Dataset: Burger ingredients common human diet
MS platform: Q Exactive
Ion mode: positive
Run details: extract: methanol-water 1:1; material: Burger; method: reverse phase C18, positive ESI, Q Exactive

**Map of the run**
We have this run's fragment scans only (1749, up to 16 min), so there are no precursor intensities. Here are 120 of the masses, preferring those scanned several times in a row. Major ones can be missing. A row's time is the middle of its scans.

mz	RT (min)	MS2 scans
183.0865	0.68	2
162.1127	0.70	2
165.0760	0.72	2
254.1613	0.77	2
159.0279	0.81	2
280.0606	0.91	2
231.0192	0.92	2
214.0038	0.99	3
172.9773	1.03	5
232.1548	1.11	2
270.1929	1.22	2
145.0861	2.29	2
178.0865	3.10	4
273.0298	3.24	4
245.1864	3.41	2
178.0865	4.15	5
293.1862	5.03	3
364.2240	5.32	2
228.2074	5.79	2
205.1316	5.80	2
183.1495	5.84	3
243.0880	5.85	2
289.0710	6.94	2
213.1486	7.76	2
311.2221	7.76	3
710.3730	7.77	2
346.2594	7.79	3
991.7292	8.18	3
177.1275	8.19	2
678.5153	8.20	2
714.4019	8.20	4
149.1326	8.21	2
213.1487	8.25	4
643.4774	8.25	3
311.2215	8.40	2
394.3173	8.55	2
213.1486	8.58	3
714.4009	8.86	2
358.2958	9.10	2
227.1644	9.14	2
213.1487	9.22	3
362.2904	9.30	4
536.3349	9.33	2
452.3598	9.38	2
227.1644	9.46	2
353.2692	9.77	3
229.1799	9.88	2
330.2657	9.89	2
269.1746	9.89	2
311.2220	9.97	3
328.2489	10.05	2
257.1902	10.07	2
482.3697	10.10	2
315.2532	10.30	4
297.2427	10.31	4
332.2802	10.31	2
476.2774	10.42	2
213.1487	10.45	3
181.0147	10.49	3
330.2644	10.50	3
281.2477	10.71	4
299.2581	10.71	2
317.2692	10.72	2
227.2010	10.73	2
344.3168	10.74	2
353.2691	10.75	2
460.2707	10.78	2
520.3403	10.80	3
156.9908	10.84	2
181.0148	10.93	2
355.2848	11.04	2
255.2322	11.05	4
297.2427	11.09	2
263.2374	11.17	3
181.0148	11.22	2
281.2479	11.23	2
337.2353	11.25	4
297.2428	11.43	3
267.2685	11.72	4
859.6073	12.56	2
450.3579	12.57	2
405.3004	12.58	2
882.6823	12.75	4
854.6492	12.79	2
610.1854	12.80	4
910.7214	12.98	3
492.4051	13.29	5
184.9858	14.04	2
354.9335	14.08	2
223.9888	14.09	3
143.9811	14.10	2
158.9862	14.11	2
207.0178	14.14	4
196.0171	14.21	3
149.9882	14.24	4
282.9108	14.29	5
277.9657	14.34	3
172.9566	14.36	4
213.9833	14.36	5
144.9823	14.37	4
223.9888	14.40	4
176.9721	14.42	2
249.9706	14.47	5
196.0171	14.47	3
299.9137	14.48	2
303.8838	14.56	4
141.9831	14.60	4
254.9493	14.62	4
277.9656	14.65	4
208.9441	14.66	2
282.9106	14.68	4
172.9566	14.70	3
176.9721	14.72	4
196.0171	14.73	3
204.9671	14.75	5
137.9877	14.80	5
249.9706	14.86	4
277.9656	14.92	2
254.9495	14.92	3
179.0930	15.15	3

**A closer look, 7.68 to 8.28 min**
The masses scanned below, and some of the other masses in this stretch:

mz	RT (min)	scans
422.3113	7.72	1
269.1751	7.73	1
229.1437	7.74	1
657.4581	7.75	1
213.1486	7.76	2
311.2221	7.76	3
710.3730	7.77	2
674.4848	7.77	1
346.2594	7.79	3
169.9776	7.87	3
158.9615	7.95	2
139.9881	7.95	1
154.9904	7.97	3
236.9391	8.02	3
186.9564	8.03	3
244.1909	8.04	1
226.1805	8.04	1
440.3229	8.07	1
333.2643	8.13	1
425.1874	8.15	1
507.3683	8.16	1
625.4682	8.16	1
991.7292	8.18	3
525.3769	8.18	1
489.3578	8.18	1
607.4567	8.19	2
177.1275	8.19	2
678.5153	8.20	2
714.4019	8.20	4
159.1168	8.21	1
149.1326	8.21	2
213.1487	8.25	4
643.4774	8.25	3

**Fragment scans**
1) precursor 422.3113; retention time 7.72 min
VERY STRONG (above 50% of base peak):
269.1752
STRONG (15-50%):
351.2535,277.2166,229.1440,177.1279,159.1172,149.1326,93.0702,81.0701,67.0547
Ion formula C21H44NO7+; adduct and structure open. Confidence 0.97. Class: Fatty Acyls.
Peak formulas, by exact mass:
  67.0547 C5H7+
  81.0701 C6H9+
  93.0702 C7H9+
  149.1326 C11H17+
  159.1172 C12H15+
  177.1279 C12H17O+
  229.1440 C12H21O4+
  277.2166 C18H29O2+
  351.2535 C21H35O4+

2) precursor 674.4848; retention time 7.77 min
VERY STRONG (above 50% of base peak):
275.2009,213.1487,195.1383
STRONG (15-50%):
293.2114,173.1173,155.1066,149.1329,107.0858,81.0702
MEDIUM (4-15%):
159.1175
C36H68NO10+; most likely C36H64O10 as [M+NH4]+. No structure assigned. Confidence 0.71.
Peak formulas, by exact mass:
  81.0702 C6H9+
  107.0858 C8H11+
  149.1329 C11H17+
  155.1066 C9H15O2+
  159.1175 C12H15+
  173.1173 C9H17O3+
  195.1383 C12H19O2+
  213.1487 C12H21O3+
  275.2009 C18H27O2+
  293.2114 C18H29O3+

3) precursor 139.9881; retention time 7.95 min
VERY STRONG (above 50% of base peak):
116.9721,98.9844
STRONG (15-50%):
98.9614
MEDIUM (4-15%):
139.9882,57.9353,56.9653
Reads as inorganic or metal-containing ion. Confidence 0.80.

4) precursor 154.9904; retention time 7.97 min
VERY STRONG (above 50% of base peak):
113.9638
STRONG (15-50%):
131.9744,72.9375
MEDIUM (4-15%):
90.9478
Reads as inorganic or metal-containing ion. Confidence 0.80.

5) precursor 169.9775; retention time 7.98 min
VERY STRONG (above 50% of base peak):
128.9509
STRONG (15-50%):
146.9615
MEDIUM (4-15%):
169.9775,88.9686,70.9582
Reads as inorganic or metal-containing ion. Confidence 0.80.

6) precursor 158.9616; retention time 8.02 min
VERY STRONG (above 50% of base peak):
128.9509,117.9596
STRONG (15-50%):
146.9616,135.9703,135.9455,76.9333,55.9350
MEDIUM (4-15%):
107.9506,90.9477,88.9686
Reads as salt cluster ion. Confidence 0.80.

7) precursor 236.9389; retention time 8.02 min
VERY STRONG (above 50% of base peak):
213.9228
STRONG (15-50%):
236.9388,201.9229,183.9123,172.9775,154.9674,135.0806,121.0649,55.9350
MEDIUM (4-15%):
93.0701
Reads as inorganic or metal-containing ion. Confidence 0.80.

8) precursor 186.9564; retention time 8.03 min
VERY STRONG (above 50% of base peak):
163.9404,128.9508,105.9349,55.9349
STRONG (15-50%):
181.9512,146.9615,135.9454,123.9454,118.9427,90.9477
Reads as inorganic or metal-containing ion. Confidence 0.80.

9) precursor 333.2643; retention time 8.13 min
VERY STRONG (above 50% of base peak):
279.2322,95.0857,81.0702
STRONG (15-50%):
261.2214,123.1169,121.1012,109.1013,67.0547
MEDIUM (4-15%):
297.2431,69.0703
C18H37O5+; most likely C18H36O5 as [M+H]+. No structure assigned. Confidence 0.97. Class: Fatty Acyls.
Peak formulas, by exact mass:
  67.0547 C5H7+
  69.0703 C5H9+
  81.0702 C6H9+
  95.0857 C7H11+
  109.1013 C8H13+
  121.1012 C9H13+
  123.1169 C9H15+
  261.2214 C18H29O+
  279.2322 C18H31O2+ loss of 3 H2O
  297.2431 C18H33O3+ loss of 2 H2O
Ranked candidates for C18H36O5 [M+H]+:
  CCCCCC(O)C(O)CC(O)CCCCCCCCC(=O)O (in silico), p=5%
  9,10,13-trihydroxystearic acid, CCCCCC(O)CCC(O)C(O)CCCCCCCC(=O)O, p=4%
  9,12,13-trihydroxyoctadecanoic acid, CCCCCC(O)C(O)CCC(O)CCCCCCCC(=O)O (in silico), p=3%
  none of these, p=88%

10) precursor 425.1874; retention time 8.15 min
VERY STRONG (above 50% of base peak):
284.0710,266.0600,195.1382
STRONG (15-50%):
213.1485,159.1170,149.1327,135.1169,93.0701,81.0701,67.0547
Low-mass fragments fit 159.1170 C12H15+, 149.1327 C11H17+, 135.1169 C10H15+, 93.0701 C7H9+, 81.0701 C6H9+, 67.0547 C5H7+. Candidate ion formulas, none certain: C27H25N2O3+, score 0.12.

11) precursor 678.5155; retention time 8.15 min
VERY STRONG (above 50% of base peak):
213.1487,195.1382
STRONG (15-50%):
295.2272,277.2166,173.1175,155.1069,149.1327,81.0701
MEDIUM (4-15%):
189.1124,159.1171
C36H72NO10+; most likely C36H68O10 as [M+NH4]+. No structure assigned. Confidence 0.75.
Peak formulas, by exact mass:
  81.0701 C6H9+
  149.1327 C11H17+
  155.1069 C9H15O2+
  159.1171 C12H15+
  173.1175 C9H17O3+
  189.1124 C9H17O4+
  195.1382 C12H19O2+
  213.1487 C12H21O3+
  277.2166 C18H29O2+
  295.2272 C18H31O3+

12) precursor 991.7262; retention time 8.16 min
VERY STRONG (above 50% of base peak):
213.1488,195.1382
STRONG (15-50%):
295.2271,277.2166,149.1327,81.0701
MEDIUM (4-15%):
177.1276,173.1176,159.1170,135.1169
Low-mass fragments fit 173.1176 C9H17O3+, 159.1170 C12H15+, 149.1327 C11H17+, 135.1169 C10H15+, 81.0701 C6H9+.

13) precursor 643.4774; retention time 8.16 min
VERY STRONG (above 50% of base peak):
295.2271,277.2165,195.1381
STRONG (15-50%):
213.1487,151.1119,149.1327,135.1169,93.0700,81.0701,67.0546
Appears at about the same time as scan 11, and the two masses fit one molecule, C36H68O10, as [M+NH4]+ there and [M+H-H2O]+ here. The ion is then C36H67O9+.
Peak formulas, by exact mass:
  67.0546 C5H7+
  81.0701 C6H9+
  93.0700 C7H9+
  135.1169 C10H15+
  149.1327 C11H17+
  151.1119 C10H15O+
  195.1381 C12H19O2+
  213.1487 C12H21O3+
  277.2165 C18H29O2+
  295.2271 C18H31O3+

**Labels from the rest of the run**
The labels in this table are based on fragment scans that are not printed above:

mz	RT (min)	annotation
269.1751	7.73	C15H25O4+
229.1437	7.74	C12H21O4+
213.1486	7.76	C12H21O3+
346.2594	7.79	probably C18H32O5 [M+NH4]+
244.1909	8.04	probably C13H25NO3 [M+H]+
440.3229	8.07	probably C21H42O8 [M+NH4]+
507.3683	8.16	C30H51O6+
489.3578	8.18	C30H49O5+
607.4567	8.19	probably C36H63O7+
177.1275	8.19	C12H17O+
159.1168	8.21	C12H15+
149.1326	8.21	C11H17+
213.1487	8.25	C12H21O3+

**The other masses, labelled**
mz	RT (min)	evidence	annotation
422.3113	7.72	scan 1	C21H44NO7+
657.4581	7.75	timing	probably [M+H]+ of the molecule that gives 674.4848 (C36H64O10)
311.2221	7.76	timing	probably [M+H-H2O]+ of the molecule that gives 346.2594 (C18H32O5)
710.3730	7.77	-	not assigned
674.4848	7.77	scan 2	probably C36H64O10 [M+NH4]+
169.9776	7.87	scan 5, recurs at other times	probably an inorganic or metal-containing ion (perhaps background, or a peak's tail)
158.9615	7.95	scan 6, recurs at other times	probably a salt cluster ion (perhaps background, or a peak's tail)
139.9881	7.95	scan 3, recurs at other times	probably an inorganic or metal-containing ion (perhaps background, or a peak's tail)
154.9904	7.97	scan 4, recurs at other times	probably an inorganic or metal-containing ion (perhaps background, or a peak's tail)
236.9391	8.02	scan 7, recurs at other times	probably an inorganic or metal-containing ion (perhaps background, or a peak's tail)
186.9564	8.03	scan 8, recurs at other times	probably an inorganic or metal-containing ion (perhaps background, or a peak's tail)
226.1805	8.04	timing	probably [M+H-H2O]+ of the molecule that gives 244.1909 (C13H25NO3)
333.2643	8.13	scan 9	probably C18H36O5 [M+H]+
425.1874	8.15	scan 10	not assigned
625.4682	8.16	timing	probably [M+H-2H2O]+ of the molecule that gives 678.5153 (C36H68O10)
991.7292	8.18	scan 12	not assigned
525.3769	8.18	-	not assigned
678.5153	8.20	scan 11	probably C36H68O10 [M+NH4]+
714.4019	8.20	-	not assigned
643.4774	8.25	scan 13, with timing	probably [M+H-H2O]+ of the molecule that gives 678.5153 (C36H68O10)

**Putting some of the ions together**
- At 7.77 min, 2 masses probably come from one molecule, C36H64O10: 674.4848 [M+NH4]+ and 657.4581 [M+H]+.
- At 7.79 min, 2 masses probably come from one molecule, C18H32O5: 346.2594 [M+NH4]+ and 311.2221 [M+H-H2O]+.
- At 8.04 min, 2 masses probably come from one molecule, C13H25NO3: 244.1909 [M+H]+ and 226.1805 [M+H-H2O]+.
- At 8.20 min, 3 masses probably come from one molecule, C36H68O10: 678.5153 [M+NH4]+, 643.4774 [M+H-H2O]+ and 625.4682 [M+H-2H2O]+.